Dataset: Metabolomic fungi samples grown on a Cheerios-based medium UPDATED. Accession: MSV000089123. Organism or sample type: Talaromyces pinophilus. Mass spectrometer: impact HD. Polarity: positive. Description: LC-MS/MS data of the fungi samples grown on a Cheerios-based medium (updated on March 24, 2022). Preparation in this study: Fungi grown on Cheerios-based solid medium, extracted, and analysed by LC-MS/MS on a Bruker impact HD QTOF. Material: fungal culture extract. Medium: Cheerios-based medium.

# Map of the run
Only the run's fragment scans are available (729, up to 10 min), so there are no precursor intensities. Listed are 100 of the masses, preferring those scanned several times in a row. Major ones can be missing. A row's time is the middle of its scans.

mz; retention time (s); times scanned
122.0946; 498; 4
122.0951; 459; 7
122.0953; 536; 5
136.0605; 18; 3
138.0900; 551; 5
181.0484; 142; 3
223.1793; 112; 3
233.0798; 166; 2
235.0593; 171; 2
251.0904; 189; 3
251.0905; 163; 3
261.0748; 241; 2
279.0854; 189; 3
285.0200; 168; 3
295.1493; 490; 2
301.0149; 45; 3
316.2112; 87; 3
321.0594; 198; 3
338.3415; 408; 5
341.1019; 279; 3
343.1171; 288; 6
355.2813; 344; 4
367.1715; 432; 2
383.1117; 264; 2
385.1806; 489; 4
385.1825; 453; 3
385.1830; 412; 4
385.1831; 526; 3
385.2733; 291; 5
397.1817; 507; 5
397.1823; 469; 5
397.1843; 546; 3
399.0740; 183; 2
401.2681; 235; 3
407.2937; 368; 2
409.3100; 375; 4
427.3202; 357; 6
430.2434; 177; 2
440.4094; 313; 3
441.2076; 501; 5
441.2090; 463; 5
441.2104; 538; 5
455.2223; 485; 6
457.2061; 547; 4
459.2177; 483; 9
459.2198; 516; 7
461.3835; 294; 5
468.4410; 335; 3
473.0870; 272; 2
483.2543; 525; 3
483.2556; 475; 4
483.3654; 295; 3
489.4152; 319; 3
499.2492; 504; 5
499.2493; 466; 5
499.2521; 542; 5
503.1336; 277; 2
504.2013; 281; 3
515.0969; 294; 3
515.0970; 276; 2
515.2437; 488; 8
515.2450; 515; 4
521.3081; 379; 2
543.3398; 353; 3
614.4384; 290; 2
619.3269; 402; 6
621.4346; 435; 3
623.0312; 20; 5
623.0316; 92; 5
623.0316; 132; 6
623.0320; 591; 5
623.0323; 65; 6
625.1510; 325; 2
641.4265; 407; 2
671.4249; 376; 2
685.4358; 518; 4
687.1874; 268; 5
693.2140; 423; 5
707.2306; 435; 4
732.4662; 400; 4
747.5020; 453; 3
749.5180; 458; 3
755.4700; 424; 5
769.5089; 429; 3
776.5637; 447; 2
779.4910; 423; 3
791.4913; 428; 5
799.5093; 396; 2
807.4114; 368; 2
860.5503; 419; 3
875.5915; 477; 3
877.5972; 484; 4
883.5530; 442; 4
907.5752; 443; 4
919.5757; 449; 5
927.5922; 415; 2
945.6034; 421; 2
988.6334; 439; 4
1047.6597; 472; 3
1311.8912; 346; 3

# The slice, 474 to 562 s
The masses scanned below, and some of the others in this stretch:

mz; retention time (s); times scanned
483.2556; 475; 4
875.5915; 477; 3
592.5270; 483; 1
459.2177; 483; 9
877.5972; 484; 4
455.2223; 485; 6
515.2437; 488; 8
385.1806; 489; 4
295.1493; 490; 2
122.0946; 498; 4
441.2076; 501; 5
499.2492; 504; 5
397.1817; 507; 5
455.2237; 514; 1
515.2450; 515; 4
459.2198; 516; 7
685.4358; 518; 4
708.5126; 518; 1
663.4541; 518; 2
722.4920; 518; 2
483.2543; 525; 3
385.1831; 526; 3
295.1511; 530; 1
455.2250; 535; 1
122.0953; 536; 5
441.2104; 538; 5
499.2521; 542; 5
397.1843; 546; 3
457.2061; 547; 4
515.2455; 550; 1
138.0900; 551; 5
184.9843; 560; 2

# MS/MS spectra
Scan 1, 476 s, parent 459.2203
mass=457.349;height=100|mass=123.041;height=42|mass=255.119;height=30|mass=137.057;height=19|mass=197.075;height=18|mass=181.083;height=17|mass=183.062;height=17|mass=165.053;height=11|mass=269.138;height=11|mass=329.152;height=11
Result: Reads as magnesium adduct ion (MgC16H38N3O8Cl+). Confidence 0.85.

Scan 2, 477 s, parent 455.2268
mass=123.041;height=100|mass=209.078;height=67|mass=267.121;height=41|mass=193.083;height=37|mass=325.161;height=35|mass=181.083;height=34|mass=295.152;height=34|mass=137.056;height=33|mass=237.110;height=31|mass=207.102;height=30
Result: C21H36NaO9+; most likely C21H36O9 as [M+Na]+. No structure assigned. Confidence 0.88.
Assigned peaks: 137.056: C6H10NaO2+; 181.083: C8H14NaO3+; 193.083: C9H14NaO3+; 267.121: C14H19O5+; 295.152: C16H23O5+

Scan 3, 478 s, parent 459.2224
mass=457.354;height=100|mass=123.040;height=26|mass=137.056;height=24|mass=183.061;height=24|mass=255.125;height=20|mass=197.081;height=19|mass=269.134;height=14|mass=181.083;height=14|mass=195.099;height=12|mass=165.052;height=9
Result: Reads as magnesium adduct ion (MgC16H38N3O8Cl+). Confidence 0.85.

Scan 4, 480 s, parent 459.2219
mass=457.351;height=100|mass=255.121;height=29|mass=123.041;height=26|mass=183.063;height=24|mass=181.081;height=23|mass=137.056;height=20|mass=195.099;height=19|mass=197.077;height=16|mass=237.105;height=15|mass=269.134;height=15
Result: Reads as magnesium adduct ion (MgC16H38N3O8Cl+). Confidence 0.85.

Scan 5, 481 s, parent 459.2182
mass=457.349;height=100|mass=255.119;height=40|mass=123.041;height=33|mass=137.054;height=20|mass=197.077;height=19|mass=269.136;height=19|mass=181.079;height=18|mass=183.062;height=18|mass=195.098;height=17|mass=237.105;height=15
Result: Reads as magnesium adduct ion (MgC16H38N3O8Cl+). Confidence 0.85.

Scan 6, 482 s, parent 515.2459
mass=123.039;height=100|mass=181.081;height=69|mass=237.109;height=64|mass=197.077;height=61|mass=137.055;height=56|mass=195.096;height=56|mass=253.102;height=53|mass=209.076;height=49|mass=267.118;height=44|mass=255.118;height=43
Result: Tentative composition C23H40NaO11+. A better scan would help confirm this. Confidence 0.71.
Assigned peaks: 137.055: C6H10NaO2+; 197.077: C8H14NaO4+; 253.102: C11H18NaO5+; 255.118: C11H20NaO5+; 267.118: C12H20NaO5+

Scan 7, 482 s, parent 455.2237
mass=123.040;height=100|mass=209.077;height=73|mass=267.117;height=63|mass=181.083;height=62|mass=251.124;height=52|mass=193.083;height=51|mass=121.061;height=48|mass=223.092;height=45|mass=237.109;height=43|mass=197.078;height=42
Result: C21H36NaO9+; most likely C21H36O9 as [M+Na]+. No structure assigned. Confidence 0.88.
Assigned peaks: 121.061: C6H10NaO+; 181.083: C8H14NaO3+; 193.083: C9H14NaO3+; 209.077: C9H14NaO4+; 223.092: C10H16NaO4+; 251.124: C12H20NaO4+; 267.117: C12H20NaO5+ loss of C9H16O4

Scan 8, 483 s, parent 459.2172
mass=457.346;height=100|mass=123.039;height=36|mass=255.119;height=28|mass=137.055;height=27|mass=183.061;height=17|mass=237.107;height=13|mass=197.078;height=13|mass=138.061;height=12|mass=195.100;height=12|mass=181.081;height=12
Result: Reads as magnesium adduct ion (MgC16H38N3O8Cl+). Confidence 0.85.

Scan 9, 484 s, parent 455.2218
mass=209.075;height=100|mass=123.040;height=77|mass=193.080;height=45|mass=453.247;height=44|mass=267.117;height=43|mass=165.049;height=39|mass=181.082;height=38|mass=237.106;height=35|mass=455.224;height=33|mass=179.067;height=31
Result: Tentative composition C21H36NaO9+. A better scan would help confirm this.

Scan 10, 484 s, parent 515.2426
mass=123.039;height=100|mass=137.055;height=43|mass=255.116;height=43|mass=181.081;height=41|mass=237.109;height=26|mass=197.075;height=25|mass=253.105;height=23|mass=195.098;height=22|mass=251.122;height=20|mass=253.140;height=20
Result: Tentative composition C23H40NaO11+. A better scan would help confirm this.

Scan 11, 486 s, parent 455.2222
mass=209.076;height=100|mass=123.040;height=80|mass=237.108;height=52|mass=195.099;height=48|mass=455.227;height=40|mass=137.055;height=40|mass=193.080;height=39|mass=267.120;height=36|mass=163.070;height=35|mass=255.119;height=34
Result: C21H36NaO9+; most likely C21H36O9 as [M+Na]+. No structure assigned. A better scan would help confirm this. Confidence 0.75.
Assigned peaks: 137.055: C6H10NaO2+; 195.099: C9H16NaO3+; 209.076: C9H14NaO4+; 237.108: C11H18NaO4+; 255.119: C11H20NaO5+; 267.120: C14H19O5+; 455.227: precursor

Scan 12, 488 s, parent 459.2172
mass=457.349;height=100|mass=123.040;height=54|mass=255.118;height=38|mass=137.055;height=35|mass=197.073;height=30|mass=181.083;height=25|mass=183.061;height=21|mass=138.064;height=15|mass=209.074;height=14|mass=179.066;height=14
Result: Reads as magnesium adduct ion (MgC16H38N3O8Cl+). Confidence 0.85.

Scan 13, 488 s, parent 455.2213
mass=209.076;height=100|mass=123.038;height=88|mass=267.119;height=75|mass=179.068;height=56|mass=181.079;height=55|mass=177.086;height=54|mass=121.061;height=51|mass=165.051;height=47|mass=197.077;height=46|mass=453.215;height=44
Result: No annotation.

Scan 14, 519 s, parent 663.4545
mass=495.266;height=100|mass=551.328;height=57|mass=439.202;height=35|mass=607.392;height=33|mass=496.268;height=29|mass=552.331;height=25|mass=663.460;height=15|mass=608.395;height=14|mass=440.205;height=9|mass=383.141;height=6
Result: C42H63O4P, seen as [M+H]+. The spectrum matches Tris(2,4-di-tert-butylphenyl)phosphate, CC(C)(C)c1ccc(OP(=O)(Oc2ccc(C(C)(C)C)cc2C(C)(C)C)Oc2ccc(C(C)(C)C)cc2C(C)(C)C)c(C(C)(C)C)c1 (MSI level 2). (Organic acids and derivatives / Organic phosphoric acids and derivatives).
Assigned peaks: 439.202: C26H32O4P+; 495.266: C30H40O4P+ loss of C12H24

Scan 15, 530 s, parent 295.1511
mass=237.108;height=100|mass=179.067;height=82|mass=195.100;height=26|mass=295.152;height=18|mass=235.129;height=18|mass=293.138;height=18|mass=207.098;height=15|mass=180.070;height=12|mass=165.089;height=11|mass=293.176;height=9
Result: Tentative composition C14H24NaO5+. Confidence 0.80.
Ranked candidates for C14H24O5 [M+Na]+: 1,2-bis[(4S)-2,2-dimethyl-1,3-dioxolan-4-yl]but-3-en-2-ol, C=CC(O)(CC1COC(C)(C)O1)C1COC(C)(C)O1 (0.16); none of these (0.84)
Assigned peaks: 165.089: C10H13O2+; 179.067: C8H12NaO3+ loss of C6H12O2; 195.100: C11H15O3+; 207.098: C10H16NaO3+ loss of C4H8O2; 235.129: C12H20NaO3+ loss of C2H4O2; 237.108: C11H18NaO4+ loss of C3H6O; 295.152: precursor

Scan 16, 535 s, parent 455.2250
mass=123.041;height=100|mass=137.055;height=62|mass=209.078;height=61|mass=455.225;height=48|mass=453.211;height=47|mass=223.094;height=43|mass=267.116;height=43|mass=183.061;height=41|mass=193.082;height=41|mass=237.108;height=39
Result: C21H36NaO9+; most likely C21H36O9 as [M+Na]+. No structure assigned. A better scan would help confirm this. Confidence 0.71.
Assigned peaks: 183.061: C7H12NaO4+; 193.082: C9H14NaO3+; 209.078: C9H14NaO4+; 237.108: C11H18NaO4+; 455.225: precursor

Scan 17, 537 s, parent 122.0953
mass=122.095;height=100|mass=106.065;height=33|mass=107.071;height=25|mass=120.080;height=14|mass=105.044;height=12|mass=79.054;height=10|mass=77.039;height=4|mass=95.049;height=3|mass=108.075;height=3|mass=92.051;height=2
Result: C8H12N+; most likely C8H11N as [M+H]+. No structure assigned. Confidence 0.89.
Ranked candidates for C8H11N [M+H]+: 2,4,6-Trimethylpyridine, Cc1cc(C)nc(C)c1 (0.21); 3,5-Xylidine, Cc1cc(C)cc(N)c1 (0.04); 2,3-Xylidine, Cc1cccc(N)c1C (0.03); 2,4-Dimethylaniline, Cc1ccc(N)c(C)c1 (0.03); none of these (0.69)
Assigned peaks: 77.039: C6H5+ loss of C2H7N; 79.054: C6H7+ loss of C2H5N; 106.065: C7H8N+ loss of CH4; 107.071: C7H9N+•; 122.095: precursor

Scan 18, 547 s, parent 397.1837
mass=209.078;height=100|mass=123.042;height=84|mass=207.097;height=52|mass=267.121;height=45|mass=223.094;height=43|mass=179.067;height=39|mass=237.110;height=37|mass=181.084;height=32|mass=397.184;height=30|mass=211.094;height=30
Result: Tentative composition C20H29O8+. A better scan would help confirm this. Much of the strong signal is not assigned to this ion.

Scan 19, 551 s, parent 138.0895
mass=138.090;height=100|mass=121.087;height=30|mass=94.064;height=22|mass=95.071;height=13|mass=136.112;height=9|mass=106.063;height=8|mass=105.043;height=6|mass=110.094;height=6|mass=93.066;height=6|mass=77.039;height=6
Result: Precursor loses CO to 110.094, CH4O to 106.063. Fragments with one fitting formula: 94.064 C6H8N+.

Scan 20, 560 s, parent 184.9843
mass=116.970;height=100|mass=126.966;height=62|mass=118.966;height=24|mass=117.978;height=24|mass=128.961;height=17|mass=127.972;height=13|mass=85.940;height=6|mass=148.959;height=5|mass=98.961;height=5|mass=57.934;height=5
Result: Reads as inorganic or metal-containing ion. Confidence 0.80.

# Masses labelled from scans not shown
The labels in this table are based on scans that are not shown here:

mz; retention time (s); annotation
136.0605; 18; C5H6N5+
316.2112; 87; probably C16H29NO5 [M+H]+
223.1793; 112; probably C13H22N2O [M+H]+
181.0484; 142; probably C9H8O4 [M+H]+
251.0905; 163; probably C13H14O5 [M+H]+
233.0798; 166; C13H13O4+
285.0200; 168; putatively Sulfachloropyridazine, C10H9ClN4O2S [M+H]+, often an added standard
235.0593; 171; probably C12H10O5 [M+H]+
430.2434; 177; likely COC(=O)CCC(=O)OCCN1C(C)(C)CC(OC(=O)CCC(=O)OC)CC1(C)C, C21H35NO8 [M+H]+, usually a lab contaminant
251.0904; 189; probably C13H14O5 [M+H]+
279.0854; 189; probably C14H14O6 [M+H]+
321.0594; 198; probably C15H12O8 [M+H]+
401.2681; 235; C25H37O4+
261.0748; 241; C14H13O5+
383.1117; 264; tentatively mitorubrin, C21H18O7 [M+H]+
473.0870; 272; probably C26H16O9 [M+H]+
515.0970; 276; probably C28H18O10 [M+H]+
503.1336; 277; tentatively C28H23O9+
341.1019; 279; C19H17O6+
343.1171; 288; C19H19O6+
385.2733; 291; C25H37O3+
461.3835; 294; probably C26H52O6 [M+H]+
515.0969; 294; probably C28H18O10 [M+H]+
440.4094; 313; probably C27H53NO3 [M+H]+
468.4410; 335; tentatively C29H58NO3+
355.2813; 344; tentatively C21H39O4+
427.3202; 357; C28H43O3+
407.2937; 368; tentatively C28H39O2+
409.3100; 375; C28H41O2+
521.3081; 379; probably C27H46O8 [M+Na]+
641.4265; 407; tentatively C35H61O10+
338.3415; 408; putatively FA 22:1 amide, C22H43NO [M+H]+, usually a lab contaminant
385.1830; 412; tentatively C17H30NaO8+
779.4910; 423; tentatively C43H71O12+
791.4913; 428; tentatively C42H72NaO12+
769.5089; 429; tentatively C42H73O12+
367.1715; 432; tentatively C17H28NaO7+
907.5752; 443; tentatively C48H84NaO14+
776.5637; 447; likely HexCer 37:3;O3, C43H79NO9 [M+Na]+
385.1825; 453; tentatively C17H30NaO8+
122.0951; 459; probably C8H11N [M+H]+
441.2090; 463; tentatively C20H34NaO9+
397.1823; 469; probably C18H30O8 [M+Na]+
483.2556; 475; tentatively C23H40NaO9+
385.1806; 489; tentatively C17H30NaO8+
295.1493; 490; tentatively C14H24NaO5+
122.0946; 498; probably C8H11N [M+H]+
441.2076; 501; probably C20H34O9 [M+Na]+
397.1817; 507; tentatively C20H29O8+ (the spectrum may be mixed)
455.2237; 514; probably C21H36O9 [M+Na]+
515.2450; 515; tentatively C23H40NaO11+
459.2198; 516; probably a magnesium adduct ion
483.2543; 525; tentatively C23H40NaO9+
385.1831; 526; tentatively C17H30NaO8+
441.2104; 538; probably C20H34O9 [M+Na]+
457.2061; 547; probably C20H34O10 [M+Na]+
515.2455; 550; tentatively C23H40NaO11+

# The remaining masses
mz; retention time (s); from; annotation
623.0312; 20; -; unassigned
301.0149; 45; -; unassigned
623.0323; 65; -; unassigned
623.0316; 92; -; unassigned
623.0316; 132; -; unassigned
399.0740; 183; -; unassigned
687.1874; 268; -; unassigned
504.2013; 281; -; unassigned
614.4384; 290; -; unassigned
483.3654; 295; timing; probably [M+Na]+ of the molecule that gives 461.3835 (C26H52O6)
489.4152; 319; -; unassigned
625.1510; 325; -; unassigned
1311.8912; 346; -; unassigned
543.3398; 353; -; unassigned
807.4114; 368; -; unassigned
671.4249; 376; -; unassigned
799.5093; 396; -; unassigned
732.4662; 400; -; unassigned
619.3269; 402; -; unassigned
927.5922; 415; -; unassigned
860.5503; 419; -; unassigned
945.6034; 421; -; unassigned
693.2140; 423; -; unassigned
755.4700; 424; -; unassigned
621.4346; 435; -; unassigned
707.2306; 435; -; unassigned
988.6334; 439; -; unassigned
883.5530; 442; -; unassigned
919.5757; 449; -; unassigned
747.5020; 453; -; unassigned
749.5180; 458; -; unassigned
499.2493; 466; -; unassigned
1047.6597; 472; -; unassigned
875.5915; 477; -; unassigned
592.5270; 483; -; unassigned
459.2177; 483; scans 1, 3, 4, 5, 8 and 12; probably a magnesium adduct ion
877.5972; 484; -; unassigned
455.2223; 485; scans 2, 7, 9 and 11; probably C21H36O9 [M+Na]+
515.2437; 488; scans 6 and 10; tentatively C23H40NaO11+
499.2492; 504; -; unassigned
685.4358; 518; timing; probably [M+Na]+ of the molecule that gives 663.4541 (putatively Tris(2,4-di-tert-butylphenyl)phosphate), usually a lab contaminant
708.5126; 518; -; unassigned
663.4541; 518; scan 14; putatively Tris(2,4-di-tert-butylphenyl)phosphate, C42H63O4P [M+H]+, usually a lab contaminant
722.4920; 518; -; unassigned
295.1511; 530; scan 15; tentatively C14H24NaO5+
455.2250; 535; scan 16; probably C21H36O9 [M+Na]+
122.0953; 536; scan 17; probably C8H11N [M+H]+
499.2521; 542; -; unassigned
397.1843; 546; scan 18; tentatively C20H29O8+ (the spectrum may be mixed)
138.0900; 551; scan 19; unassigned
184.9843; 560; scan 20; probably an inorganic or metal-containing ion
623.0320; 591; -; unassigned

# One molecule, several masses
- At 294 s, 2 masses probably come from one molecule, C26H52O6: 461.3835 [M+H]+ and 483.3654 [M+Na]+.
- At 518 s, 2 masses probably come from one molecule, putatively Tris(2,4-di-tert-butylphenyl)phosphate (C42H63O4P), usually a lab contaminant: 663.4541 [M+H]+ and 685.4358 [M+Na]+.